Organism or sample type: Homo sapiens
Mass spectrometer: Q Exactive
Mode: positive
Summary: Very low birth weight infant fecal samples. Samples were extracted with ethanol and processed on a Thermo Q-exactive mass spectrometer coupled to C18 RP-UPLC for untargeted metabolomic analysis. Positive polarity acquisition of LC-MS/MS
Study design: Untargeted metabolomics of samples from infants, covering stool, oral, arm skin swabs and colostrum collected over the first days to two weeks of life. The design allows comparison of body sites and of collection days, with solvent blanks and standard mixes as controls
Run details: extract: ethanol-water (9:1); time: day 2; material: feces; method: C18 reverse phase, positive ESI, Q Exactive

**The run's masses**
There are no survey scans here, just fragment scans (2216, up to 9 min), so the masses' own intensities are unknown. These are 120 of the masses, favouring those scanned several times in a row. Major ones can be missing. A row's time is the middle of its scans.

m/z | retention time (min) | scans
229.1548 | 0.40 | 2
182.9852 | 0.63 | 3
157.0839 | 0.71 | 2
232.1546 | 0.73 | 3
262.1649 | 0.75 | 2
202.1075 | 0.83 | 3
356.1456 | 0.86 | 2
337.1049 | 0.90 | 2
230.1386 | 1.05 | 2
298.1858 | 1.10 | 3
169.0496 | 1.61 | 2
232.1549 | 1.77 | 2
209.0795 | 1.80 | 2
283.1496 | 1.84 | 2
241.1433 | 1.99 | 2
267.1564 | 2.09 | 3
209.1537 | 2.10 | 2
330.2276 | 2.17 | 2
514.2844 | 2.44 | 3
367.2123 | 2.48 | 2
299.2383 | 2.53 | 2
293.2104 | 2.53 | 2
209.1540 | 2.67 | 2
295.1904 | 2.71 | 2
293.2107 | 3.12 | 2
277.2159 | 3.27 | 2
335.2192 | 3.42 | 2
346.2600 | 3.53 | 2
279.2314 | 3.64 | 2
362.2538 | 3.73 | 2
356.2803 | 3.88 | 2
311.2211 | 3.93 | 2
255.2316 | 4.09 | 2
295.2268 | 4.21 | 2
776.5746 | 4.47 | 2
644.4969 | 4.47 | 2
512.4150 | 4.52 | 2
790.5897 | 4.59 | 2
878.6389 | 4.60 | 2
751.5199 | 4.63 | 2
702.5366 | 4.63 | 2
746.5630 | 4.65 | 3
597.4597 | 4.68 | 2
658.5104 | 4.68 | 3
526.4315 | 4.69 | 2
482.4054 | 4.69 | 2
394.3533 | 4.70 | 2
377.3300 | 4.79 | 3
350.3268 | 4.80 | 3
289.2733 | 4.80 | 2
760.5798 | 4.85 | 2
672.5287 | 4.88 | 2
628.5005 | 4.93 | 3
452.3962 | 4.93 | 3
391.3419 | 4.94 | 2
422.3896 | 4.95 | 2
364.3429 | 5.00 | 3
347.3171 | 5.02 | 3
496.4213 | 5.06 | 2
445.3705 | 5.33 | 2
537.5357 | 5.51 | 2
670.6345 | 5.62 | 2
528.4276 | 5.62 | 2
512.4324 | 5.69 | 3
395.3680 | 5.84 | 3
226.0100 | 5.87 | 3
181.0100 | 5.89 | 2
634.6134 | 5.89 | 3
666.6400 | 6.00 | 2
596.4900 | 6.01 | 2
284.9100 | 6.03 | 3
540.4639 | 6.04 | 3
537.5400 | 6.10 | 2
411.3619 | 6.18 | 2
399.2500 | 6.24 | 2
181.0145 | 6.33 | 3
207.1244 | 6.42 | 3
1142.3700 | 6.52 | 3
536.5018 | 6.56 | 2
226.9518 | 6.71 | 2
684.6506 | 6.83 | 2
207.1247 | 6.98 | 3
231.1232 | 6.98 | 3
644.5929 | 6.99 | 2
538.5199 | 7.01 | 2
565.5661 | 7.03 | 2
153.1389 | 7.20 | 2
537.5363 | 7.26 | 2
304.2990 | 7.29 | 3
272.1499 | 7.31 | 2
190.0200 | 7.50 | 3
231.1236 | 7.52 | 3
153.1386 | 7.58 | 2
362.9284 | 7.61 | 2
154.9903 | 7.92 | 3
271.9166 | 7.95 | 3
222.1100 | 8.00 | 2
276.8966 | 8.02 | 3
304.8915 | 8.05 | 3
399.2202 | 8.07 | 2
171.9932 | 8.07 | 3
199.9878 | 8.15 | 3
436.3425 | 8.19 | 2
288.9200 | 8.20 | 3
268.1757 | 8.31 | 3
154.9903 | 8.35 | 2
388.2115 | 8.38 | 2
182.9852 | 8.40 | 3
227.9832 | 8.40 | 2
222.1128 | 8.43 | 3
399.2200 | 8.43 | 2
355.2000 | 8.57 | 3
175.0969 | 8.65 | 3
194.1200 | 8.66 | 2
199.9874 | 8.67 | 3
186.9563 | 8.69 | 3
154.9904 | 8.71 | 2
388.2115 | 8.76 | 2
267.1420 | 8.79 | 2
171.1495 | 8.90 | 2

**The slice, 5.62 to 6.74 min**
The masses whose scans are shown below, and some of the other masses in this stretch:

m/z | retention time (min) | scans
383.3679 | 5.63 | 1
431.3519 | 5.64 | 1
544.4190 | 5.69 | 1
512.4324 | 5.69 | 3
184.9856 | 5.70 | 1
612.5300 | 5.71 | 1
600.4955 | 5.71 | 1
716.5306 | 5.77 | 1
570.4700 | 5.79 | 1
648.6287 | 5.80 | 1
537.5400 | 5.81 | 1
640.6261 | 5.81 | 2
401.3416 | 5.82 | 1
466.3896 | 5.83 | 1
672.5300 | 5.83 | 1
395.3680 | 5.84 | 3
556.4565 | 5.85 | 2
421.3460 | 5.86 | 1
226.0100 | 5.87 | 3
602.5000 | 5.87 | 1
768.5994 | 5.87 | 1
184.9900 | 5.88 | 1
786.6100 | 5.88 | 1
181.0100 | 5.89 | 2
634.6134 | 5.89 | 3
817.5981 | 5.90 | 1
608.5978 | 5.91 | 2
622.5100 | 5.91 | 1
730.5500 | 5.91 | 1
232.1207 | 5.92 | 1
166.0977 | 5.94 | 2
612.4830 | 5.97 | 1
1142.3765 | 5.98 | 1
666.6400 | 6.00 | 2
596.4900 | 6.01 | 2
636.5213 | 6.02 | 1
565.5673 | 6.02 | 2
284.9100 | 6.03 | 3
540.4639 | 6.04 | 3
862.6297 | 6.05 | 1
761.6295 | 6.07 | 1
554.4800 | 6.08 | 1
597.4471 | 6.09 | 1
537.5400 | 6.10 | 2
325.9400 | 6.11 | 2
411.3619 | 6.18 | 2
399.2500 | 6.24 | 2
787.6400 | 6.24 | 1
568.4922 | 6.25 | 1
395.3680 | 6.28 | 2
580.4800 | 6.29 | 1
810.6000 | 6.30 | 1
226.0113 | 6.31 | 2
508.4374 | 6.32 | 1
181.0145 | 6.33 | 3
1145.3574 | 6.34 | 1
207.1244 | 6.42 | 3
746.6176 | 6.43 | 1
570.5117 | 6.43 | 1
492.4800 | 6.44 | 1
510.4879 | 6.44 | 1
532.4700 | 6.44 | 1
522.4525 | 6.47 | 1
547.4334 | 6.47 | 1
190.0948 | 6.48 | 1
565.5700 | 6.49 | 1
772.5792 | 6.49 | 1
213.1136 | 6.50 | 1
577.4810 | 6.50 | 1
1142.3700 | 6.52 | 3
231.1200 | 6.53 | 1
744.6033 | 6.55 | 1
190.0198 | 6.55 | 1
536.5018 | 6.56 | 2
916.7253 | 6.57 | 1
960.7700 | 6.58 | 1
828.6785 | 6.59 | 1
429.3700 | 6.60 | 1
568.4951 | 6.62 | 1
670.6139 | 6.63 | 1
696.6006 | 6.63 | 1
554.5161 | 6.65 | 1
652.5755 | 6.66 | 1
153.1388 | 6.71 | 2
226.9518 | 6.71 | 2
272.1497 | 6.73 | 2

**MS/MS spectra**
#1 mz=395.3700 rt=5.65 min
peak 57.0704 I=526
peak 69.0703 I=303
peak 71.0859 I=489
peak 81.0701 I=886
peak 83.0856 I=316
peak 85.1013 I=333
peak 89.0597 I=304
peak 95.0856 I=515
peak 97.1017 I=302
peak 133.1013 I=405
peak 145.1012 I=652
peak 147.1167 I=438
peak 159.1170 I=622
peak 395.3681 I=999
Ion C29H47+, likely [M+H-2H2O]+ of C29H50O2; structure open.
Peak formulas, by exact mass:
- 57.0704 = C4H9+
- 69.0703 = C5H9+
- 71.0859 = C5H11+
- 81.0701 = C6H9+
- 83.0856 = C6H11+
- 85.1013 = C6H13+
- 95.0856 = C7H11+
- 97.1017 = C7H13+
- 133.1013 = C10H13+
- 145.1012 = C11H13+
- 147.1167 = C11H15+
- 159.1170 = C12H15+
- 395.3681 = precursor

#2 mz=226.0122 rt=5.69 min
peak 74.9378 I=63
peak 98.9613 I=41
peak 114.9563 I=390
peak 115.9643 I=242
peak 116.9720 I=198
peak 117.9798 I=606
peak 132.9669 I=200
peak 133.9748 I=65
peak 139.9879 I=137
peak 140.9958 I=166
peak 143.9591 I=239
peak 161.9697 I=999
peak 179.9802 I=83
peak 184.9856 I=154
Reads as inorganic or metal-containing ion.

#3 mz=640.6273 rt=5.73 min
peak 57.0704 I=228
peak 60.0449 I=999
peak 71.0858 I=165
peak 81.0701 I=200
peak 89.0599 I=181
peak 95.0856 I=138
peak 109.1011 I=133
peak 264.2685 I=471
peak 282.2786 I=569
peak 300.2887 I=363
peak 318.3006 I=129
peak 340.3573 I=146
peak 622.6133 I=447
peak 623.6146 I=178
A weak lead: Cer 40:0;O3, C40H81NO4, [M+H]+.
Peak formulas, by exact mass:
- 57.0704 = C4H9+
- 60.0449 = C2H6NO+
- 71.0858 = C5H11+
- 81.0701 = C6H9+
- 95.0856 = C7H11+
- 109.1011 = C8H13+
- 264.2685 = C18H34N+
- 282.2786 = C18H36NO+
- 300.2887 = C18H38NO2+
- 318.3006 = C18H40NO3+
- 340.3573 = C22H46NO+
- 622.6133 = C40H80NO3+ loss of H2O

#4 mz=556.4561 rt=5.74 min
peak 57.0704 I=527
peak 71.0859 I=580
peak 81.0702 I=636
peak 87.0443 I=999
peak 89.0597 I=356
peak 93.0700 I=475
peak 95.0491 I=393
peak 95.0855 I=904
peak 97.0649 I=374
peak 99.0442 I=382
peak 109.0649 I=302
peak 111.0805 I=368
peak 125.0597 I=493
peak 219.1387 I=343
Ion C32H62NO6+, likely [M+NH4]+ of C32H58O6; structure open. This scan alone may not settle the call.
Peak formulas, by exact mass:
- 57.0704 = C4H9+
- 71.0859 = C5H11+
- 81.0702 = C6H9+
- 87.0443 = C4H7O2+
- 93.0700 = C7H9+
- 95.0491 = C6H7O+
- 95.0855 = C7H11+
- 97.0649 = C6H9O+
- 99.0442 = C5H7O2+
- 109.0649 = C7H9O+
- 111.0805 = C7H11O+
- 125.0597 = C7H9O2+
- 219.1387 = C14H19O2+

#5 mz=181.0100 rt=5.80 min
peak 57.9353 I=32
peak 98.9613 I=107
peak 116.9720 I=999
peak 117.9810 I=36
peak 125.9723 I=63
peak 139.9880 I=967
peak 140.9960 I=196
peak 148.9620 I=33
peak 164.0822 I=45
Reads as inorganic or metal-containing ion. This scan alone may not settle the call.

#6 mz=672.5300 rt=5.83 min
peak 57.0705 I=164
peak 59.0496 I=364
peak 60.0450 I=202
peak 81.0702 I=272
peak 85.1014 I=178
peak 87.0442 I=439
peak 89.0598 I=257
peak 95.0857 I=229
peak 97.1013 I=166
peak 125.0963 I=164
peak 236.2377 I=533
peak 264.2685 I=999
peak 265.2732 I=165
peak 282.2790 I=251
Small ions: 97.1013 C7H13+, 95.0857 C7H11+, 89.0598 C4H9O2+, 87.0442 C4H7O2+, 85.1014 C6H13+, 81.0702 C6H9+, 60.0450 C2H6NO+, 59.0496 C3H7O+, 57.0705 C4H9+. Tentative formulas, best first: C38H75NO6P+, score 0.24; C40H70N3O5+, score 0.09.

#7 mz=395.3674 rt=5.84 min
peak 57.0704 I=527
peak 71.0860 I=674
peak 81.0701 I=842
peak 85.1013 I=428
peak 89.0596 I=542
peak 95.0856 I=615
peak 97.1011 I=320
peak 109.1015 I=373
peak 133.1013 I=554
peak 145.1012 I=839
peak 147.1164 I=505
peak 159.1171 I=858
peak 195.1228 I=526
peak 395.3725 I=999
Small ions: 159.1171 C12H15+, 147.1164 C11H15+, 145.1012 C11H13+, 133.1013 C10H13+, 109.1015 C8H13+, 97.1011 C7H13+, 95.0856 C7H11+, 89.0596 C4H9O2+, 85.1013 C6H13+, 81.0701 C6H9+, 71.0860 C5H11+, 57.0704 C4H9+.

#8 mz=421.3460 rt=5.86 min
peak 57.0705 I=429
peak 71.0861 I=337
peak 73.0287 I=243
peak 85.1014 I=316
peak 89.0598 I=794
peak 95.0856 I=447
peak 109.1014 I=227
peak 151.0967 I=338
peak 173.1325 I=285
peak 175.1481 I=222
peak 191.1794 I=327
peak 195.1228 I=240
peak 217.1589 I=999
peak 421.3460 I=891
Ion formula C30H45O+; adduct and structure open. This scan alone may not settle the call.
Peak formulas, by exact mass:
- 57.0705 = C4H9+
- 71.0861 = C5H11+
- 85.1014 = C6H13+
- 95.0856 = C7H11+
- 109.1014 = C8H13+
- 173.1325 = C13H17+
- 175.1481 = C13H19+
- 191.1794 = C14H23+
- 217.1589 = C15H21O+
- 421.3460 = precursor

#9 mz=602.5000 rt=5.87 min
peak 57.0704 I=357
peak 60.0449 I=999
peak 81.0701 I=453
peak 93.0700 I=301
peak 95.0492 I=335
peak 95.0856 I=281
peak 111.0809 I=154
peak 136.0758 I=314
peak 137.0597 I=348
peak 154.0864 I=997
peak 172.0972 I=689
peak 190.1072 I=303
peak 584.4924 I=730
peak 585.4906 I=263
Ion formula probably C34H68NO7+.
Peak formulas, by exact mass:
- 57.0704 = C4H9+
- 60.0449 = C2H6NO+
- 81.0701 = C6H9+
- 93.0700 = C7H9+
- 95.0492 = C6H7O+
- 95.0856 = C7H11+
- 111.0809 = C7H11O+
- 136.0758 = C8H10NO+
- 137.0597 = C8H9O2+
- 154.0864 = C8H12NO2+
- 172.0972 = C8H14NO3+
- 190.1072 = C8H16NO4+
- 584.4924 = C34H66NO6+ loss of H2O

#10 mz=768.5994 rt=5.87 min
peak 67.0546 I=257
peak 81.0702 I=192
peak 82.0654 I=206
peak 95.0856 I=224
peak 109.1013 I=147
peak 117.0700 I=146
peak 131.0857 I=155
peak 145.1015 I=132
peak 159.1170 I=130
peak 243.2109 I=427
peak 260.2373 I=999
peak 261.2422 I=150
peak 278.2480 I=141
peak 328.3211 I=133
A weak lead: HexCer 38:3;O3, C44H81NO9, [M+H]+.
Peak formulas, by exact mass:
- 67.0546 = C5H7+
- 81.0702 = C6H9+
- 82.0654 = C5H8N+
- 95.0856 = C7H11+
- 109.1013 = C8H13+
- 117.0700 = C9H9+
- 131.0857 = C10H11+
- 145.1015 = C11H13+
- 159.1170 = C12H15+
- 243.2109 = C18H27+
- 260.2373 = C18H30N+
- 278.2480 = C18H32NO+
- 328.3211 = C20H42NO2+

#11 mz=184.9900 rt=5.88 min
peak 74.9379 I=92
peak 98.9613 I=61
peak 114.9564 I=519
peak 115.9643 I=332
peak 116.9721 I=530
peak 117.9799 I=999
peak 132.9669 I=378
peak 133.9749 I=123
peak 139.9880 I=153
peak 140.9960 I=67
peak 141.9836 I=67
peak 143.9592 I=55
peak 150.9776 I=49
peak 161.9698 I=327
Reads as inorganic or metal-containing ion.

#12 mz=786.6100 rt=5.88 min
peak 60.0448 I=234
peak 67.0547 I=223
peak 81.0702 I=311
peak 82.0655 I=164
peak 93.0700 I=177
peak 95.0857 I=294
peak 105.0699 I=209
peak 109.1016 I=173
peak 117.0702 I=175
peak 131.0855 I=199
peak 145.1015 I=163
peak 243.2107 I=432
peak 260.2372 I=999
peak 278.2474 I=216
A weak lead: HexCer 38:2;O4, C44H83NO10, [M+H]+.
Peak formulas, by exact mass:
- 60.0448 = C2H6NO+
- 67.0547 = C5H7+
- 81.0702 = C6H9+
- 82.0655 = C5H8N+
- 93.0700 = C7H9+
- 95.0857 = C7H11+
- 105.0699 = C8H9+
- 109.1016 = C8H13+
- 117.0702 = C9H9+
- 131.0855 = C10H11+
- 145.1015 = C11H13+
- 243.2107 = C18H27+
- 260.2372 = C18H30N+
- 278.2474 = C18H32NO+

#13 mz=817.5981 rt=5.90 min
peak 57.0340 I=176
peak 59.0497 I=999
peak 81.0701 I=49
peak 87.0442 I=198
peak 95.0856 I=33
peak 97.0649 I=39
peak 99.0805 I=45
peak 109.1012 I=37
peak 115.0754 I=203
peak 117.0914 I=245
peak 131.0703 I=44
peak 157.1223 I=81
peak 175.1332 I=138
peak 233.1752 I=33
Small ions: 117.0914 C6H13O2+, 87.0442 C4H7O2+, 59.0497 C3H7O+, 57.0340 C3H5O+.

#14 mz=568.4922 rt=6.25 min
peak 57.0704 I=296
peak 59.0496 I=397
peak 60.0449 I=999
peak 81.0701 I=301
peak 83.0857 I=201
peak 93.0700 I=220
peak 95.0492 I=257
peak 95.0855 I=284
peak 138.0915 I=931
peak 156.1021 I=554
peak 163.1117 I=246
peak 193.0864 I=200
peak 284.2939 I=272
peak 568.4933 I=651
Formula C34H65NO5 ([M+H]+), rings plus double bonds: 3. No structure assigned.
Peak formulas, by exact mass:
- 57.0704 = C4H9+
- 59.0496 = C3H7O+
- 60.0449 = C2H6NO+
- 81.0701 = C6H9+
- 83.0857 = C6H11+
- 93.0700 = C7H9+
- 95.0492 = C6H7O+
- 95.0855 = C7H11+
- 138.0915 = C8H12NO+
- 156.1021 = C8H14NO2+
- 163.1117 = C11H15O+
- 193.0864 = C11H13O3+
- 284.2939 = C18H38NO+
- 568.4933 = precursor

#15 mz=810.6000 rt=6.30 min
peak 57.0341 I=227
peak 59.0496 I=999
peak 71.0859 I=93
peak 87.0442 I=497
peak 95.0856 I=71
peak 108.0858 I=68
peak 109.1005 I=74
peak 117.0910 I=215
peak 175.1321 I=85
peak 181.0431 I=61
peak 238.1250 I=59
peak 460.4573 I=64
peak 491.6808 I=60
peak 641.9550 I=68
Ion formula C46H85NO8P+; adduct and structure open. This scan alone may not settle the call.
Peak formulas, by exact mass:
- 57.0341 = C3H5O+
- 59.0496 = C3H7O+
- 71.0859 = C5H11+
- 87.0442 = C4H7O2+
- 95.0856 = C7H11+
- 109.1005 = C8H13+
- 117.0910 = C6H13O2+
- 175.1321 = C9H19O3+

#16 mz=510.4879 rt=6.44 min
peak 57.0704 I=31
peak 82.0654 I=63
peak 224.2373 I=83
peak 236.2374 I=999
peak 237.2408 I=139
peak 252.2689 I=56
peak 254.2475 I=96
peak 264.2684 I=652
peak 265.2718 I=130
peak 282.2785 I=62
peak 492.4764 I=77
Cer 32:1;O2, C32H63NO3, [M+H]+; ceramide by its class-specific fragments.
Peak formulas, by exact mass:
- 82.0654 = C5H8N+
- 224.2373 = C15H30N+
- 236.2374 = C16H30N+
- 252.2689 = C17H34N+
- 254.2475 = C16H32NO+
- 264.2684 = C18H34N+
- 282.2785 = C18H36NO+
- 492.4764 = C32H62NO2+ loss of H2O

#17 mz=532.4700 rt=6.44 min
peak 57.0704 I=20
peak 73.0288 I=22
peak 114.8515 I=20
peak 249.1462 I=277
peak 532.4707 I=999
Elutes with scan 16, and the two masses fit one molecule, C32H63NO3, as [M+H]+ there and [M+Na]+ here. Probably Cer 32:1;O2, C32H63NO3, as [M+Na]+. Another ion of the same compound would help confirm this.
Peak formulas, by exact mass:
- 57.0704 = C4H9+
- 73.0288 = C3H5O2+
- 249.1462 = C13H22NaO3+
- 532.4707 = precursor

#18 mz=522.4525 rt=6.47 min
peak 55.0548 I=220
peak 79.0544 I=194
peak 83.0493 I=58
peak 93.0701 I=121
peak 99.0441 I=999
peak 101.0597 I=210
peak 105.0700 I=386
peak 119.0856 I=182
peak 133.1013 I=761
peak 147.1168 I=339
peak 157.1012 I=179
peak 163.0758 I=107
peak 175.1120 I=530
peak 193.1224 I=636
Tentative formulas, best first: C32H60NO4+, score 0.84. Under C32H60NO4+: assigned ions: 193.1224 C12H17O2+, 175.1120 C12H15O+, 163.0758 C10H11O2+, 157.1012 C12H13+, 147.1168 C11H15+, 133.1013 C10H13+, 119.0856 C9H11+, 105.0700 C8H9+, 101.0597 C5H9O2+, 99.0441 C5H7O2+, 93.0701 C7H9+, 83.0493 C5H7O+, 79.0544 C6H7+, 55.0548 C4H7+.

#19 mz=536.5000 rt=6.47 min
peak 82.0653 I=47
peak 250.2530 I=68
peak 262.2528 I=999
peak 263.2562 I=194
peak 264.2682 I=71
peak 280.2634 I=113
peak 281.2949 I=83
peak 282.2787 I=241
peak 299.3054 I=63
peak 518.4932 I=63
Ion C34H66NO3+, likely [M+H]+ of C34H65NO3; structure open.
Peak formulas, by exact mass:
- 82.0653 = C5H8N+
- 250.2530 = C17H32N+
- 262.2528 = C18H32N+
- 264.2682 = C18H34N+
- 280.2634 = C18H34NO+
- 282.2787 = C18H36NO+
- 518.4932 = C34H64NO2+ loss of H2O

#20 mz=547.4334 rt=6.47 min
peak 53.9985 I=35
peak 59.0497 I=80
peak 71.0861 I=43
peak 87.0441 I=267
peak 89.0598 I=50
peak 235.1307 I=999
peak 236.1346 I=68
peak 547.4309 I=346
Small ions: 89.0598 C4H9O2+, 87.0441 C4H7O2+, 59.0497 C3H7O+. Tentative formulas, best first: C32H60NaO5+, score 0.11.

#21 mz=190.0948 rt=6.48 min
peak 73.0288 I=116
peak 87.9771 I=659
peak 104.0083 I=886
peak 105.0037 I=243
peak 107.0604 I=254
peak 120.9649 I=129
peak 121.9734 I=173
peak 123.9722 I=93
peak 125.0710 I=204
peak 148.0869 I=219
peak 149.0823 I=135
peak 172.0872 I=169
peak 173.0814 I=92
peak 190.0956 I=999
Small ions: 148.0869 C8H10N3+, 107.0604 C6H7N2+.

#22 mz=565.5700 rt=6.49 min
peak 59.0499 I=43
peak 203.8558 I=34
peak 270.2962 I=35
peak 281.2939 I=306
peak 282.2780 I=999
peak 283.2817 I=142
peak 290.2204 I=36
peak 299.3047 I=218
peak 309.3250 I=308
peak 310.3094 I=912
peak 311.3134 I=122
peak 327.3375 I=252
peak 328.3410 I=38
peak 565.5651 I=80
[M+H]+ of C36H72N2O2; probably N-[2-(hexadecanoylamino)ethyl]octadecanamide, CCCCCCCCCCCCCCCCCC(=O)NCCNC(=O)CCCCCCCCCCCCCCC or a near isomer.
Peak formulas, by exact mass:
- 59.0499 = C3H7O+
- 281.2939 = C18H37N2+
- 282.2780 = C18H36NO+
- 299.3047 = C18H39N2O+
- 309.3250 = C20H41N2+
- 310.3094 = C20H40NO+
- 327.3375 = C20H43N2O+
- 565.5651 = precursor

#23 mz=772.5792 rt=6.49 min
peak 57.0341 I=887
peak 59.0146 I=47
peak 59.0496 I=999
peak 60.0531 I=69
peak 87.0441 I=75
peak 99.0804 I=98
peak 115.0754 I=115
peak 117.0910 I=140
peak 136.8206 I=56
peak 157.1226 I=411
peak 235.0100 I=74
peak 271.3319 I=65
Ion C39H82NO13+, likely [M+NH4]+ of C39H78O13; structure open.
Possible structures for C39H78O13 [M+NH4]+ (probability):
- 13% C=CCOCC(C)OCC(C)OCC(C)OCC(C)OCC(C)OCC(C)OCC(C)OCC(C)OCC(C)OCC(C)OCC(C)OCC(C)O (in silico)
- 6% C=CCOC(C)COC(C)COC(C)COC(C)COC(C)COC(C)COC(C)COC(C)COC(C)COC(C)COC(C)COC(C)CO (in silico)
- 81% not listed
Peak formulas, by exact mass:
- 57.0341 = C3H5O+
- 59.0496 = C3H7O+
- 87.0441 = C4H7O2+
- 99.0804 = C6H11O+
- 115.0754 = C6H11O2+
- 117.0910 = C6H13O2+
- 157.1226 = C9H17O2+
- 235.0100 = C7H7O9+

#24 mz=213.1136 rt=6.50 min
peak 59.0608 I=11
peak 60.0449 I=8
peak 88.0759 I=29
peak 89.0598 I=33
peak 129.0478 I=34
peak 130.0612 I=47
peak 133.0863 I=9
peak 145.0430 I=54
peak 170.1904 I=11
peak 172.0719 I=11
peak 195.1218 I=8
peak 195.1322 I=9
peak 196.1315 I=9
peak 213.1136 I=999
Small ions: 133.0863 C6H13O3+, 89.0598 C4H9O2+, 60.0449 C2H6NO+, 59.0608 C2H7N2+.

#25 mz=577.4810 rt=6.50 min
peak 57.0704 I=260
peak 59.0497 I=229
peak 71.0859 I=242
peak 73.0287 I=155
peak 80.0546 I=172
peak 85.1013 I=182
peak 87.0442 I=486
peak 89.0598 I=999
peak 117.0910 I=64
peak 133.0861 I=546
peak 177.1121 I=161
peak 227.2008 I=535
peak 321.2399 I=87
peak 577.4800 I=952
Small ions: 89.0598 C4H9O2+, 87.0442 C4H7O2+, 85.1013 C6H13+, 73.0287 C3H5O2+, 71.0859 C5H11+, 59.0497 C3H7O+, 57.0704 C4H9+.

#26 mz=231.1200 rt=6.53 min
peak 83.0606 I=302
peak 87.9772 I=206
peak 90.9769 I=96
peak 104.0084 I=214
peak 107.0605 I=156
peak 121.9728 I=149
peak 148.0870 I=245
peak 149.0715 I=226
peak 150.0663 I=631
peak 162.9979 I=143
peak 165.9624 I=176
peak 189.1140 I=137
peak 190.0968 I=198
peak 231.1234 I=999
Small ions: 107.0605 C6H7N2+, 83.0606 C4H7N2+.

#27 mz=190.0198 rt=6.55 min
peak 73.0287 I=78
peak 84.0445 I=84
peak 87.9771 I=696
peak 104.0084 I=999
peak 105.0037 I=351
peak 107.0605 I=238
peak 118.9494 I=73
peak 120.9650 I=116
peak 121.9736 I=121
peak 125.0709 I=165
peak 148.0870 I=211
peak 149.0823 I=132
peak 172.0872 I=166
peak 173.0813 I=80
Unassigned.

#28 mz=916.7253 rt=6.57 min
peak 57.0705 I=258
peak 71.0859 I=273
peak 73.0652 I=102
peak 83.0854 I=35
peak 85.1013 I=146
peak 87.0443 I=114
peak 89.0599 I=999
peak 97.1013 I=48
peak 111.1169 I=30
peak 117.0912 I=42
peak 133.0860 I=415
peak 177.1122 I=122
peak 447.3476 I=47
Small ions: 89.0599 C4H9O2+, 87.0443 C4H7O2+, 85.1013 C6H13+, 73.0652 C4H9O+, 71.0859 C5H11+, 57.0705 C4H9+.

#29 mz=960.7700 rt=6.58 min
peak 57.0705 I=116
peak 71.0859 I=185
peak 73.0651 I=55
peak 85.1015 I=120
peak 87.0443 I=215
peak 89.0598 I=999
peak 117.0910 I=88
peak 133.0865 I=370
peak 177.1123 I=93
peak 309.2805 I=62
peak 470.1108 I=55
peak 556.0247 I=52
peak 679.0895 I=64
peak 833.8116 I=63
Small ions: 133.0865 C6H13O3+, 89.0598 C4H9O2+, 87.0443 C4H7O2+, 85.1015 C6H13+, 73.0651 C4H9O+, 71.0859 C5H11+, 57.0705 C4H9+.

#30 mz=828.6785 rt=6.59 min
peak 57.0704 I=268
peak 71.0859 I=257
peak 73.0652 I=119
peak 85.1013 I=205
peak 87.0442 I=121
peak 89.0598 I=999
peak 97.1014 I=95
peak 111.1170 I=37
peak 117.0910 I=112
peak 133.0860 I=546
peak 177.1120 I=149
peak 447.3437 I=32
Ion formula probably C44H94NO12+.
Possible structures for C44H90O12 [M+NH4]+ (probability):
- 17% CCCCCCCCCCCCCCCCCCCCCCOCCOCCOCCOCCOCCOCCOCCOCCOCCOCCOCCO (in silico)
- 83% not listed
Peak formulas, by exact mass:
- 57.0704 = C4H9+
- 71.0859 = C5H11+
- 73.0652 = C4H9O+
- 85.1013 = C6H13+
- 87.0442 = C4H7O2+
- 97.1014 = C7H13+
- 117.0910 = C6H13O2+

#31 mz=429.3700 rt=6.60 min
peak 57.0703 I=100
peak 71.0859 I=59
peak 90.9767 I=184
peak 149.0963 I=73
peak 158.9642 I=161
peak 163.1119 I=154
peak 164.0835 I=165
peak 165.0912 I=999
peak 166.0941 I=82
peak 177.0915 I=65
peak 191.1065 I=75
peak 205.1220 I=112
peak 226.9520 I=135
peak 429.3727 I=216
Ion C29H49O2+, likely [M+H]+ of C29H48O2; structure open.
Possible structures (probability):
- 13% Cc1c(C)c2c(c(C)c1O)CCC(C)(C=CCC(C)CCCC(C)CCCC(C)C)O2 as [M+H]+
- 7% Cc1c(C)c2c(c(C)c1O)CCC(C)(CCCC(C)CCCC(C)CCCC(C)(C)O)O2 as [M+H-H2O]+
- 4% 13-hydroxy-alpha-tocopherol, Cc1c(C)c2c(c(C)c1O)CCC(C)(CCCC(C)CCCC(C)CCCC(C)CO)O2 as [M+H-H2O]+
- 76% not listed
Peak formulas, by exact mass:
- 57.0703 = C4H9+
- 71.0859 = C5H11+
- 149.0963 = C10H13O+
- 163.1119 = C11H15O+
- 164.0835 = C10H12O2+•
- 165.0912 = C10H13O2+
- 177.0915 = C11H13O2+
- 191.1065 = C12H15O2+
- 205.1220 = C13H17O2+
- 429.3727 = precursor

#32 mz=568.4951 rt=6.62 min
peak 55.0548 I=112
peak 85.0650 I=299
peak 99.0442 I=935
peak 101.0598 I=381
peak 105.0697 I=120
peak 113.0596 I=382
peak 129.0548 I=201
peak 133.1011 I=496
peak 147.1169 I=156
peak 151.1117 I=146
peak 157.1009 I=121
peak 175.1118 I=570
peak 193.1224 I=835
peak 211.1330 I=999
Tentative formulas, best first: C34H66NO5+, score 0.82. Top candidate: [M+NH4]+ of C34H62O5. Under C34H66NO5+: fragment formulas: 211.1330 C12H19O3+, 193.1224 C12H17O2+, 175.1118 C12H15O+, 157.1009 C12H13+, 151.1117 C10H15O+, 147.1169 C11H15+, 133.1011 C10H13+, 129.0548 C6H9O3+, 113.0596 C6H9O2+, 105.0697 C8H9+, 101.0598 C5H9O2+, 99.0442 C5H7O2+, 85.0650 C5H9O+, 55.0548 C4H7+.

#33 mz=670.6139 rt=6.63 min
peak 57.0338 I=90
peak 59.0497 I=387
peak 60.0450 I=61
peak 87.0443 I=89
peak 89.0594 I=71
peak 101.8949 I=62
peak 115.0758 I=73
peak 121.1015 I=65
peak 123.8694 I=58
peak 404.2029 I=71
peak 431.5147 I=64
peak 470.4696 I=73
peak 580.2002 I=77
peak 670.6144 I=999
Tentative formulas, best first: C44H80NO3+, score 0.65. Under C44H80NO3+: fragments: 121.1015 C9H13+, 115.0758 C6H11O2+, 87.0443 C4H7O2+, 59.0497 C3H7O+, 57.0338 C3H5O+.

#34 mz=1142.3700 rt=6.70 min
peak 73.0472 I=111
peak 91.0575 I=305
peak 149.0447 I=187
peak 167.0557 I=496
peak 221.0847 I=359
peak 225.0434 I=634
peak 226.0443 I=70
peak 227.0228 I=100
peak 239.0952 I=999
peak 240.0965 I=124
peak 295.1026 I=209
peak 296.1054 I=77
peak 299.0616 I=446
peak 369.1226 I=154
Reads as siloxane background ion.

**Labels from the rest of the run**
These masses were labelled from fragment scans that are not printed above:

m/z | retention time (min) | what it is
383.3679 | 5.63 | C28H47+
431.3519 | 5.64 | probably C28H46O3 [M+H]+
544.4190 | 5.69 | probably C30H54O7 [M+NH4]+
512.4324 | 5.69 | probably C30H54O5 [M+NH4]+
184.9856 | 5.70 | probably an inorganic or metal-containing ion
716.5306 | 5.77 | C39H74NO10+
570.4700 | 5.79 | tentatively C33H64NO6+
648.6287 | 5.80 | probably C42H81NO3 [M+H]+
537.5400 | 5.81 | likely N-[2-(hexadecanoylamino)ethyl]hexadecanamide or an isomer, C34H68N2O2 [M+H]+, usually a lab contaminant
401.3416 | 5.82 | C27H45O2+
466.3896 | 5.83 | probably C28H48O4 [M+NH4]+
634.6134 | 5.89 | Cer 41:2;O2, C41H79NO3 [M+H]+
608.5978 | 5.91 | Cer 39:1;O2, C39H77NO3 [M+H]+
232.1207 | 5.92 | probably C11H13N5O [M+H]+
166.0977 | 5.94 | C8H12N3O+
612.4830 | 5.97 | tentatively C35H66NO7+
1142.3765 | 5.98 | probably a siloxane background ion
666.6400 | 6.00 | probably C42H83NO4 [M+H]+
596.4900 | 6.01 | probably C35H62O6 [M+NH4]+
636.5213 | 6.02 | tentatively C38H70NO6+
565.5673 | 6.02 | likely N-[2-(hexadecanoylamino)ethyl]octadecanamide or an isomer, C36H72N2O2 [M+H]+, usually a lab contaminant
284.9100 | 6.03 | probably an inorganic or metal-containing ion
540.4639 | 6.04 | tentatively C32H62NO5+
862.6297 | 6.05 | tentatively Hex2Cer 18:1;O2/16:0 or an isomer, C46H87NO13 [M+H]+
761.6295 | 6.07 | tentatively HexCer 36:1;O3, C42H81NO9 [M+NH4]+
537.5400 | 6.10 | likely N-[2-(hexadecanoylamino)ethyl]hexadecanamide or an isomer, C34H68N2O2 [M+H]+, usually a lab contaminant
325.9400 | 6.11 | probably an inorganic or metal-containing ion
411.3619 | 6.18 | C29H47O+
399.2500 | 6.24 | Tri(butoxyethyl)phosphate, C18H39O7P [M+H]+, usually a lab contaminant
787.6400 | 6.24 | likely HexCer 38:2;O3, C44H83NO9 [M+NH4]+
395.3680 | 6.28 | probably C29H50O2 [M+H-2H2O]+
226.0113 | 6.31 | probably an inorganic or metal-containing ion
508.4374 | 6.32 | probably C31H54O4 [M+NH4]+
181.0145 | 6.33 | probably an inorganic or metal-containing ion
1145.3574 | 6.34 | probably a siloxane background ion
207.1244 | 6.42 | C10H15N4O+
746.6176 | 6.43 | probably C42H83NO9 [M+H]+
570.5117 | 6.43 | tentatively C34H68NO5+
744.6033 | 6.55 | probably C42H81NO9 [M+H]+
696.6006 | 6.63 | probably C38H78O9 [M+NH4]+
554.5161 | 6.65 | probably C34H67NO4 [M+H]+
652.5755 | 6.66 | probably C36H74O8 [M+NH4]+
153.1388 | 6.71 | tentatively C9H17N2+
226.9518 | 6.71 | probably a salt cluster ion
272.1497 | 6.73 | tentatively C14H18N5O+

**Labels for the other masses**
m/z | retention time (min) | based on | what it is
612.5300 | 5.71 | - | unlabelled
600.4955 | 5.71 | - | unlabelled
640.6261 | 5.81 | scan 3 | tentatively Cer 40:0;O3, C40H81NO4 [M+H]+
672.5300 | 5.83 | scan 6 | unlabelled
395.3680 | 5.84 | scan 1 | probably C29H50O2 [M+H-2H2O]+
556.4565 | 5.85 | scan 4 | probably C32H58O6 [M+NH4]+
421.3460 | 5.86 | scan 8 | probably C30H45O+
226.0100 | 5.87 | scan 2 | probably an inorganic or metal-containing ion
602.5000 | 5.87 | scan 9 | tentatively C34H68NO7+
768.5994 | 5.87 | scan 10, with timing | tentatively HexCer 38:3;O3, C44H81NO9 [M+H]+, though it may just be [M+H-H2O]+ of the molecule that gives 786.6100 (tentatively HexCer 38:2;O4)
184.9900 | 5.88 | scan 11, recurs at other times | probably an inorganic or metal-containing ion (perhaps background, or a peak's tail)
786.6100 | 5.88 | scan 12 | tentatively HexCer 38:2;O4, C44H83NO10 [M+H]+
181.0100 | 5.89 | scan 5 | probably an inorganic or metal-containing ion
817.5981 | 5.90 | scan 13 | unlabelled
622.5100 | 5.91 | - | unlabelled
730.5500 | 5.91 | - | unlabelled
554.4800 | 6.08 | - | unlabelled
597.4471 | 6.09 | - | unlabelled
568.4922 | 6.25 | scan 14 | probably C34H65NO5 [M+H]+
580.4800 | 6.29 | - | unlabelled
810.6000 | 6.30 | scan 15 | probably C46H85NO8P+
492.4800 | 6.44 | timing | probably [M+H-H2O]+ of the molecule that gives 510.4879 (Cer 32:1;O2)
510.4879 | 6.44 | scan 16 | Cer 32:1;O2, C32H63NO3 [M+H]+
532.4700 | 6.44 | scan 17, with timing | probably [M+Na]+ of the molecule that gives 510.4879 (Cer 32:1;O2)
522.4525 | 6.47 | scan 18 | unlabelled
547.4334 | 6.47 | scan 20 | unlabelled
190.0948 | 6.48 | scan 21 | unlabelled
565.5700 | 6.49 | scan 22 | likely N-[2-(hexadecanoylamino)ethyl]octadecanamide or an isomer, C36H72N2O2 [M+H]+, usually a lab contaminant
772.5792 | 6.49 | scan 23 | probably C39H78O13 [M+NH4]+
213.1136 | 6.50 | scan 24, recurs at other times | unlabelled (perhaps background, or a peak's tail)
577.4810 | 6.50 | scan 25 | unlabelled
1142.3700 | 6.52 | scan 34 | probably a siloxane background ion
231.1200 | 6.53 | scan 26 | unlabelled
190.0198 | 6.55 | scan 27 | unlabelled
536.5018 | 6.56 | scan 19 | probably C34H65NO3 [M+H]+
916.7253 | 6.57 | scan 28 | unlabelled
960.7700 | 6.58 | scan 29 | unlabelled
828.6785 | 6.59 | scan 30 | tentatively C44H94NO12+
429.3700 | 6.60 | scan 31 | probably C29H48O2 [M+H]+
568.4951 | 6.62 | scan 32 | unlabelled
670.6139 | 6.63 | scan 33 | unlabelled

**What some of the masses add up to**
- At 6.44 min, 3 masses probably come from one molecule, Cer 32:1;O2 (C32H63NO3): 510.4879 [M+H]+, 532.4700 [M+Na]+ and 492.4800 [M+H-H2O]+.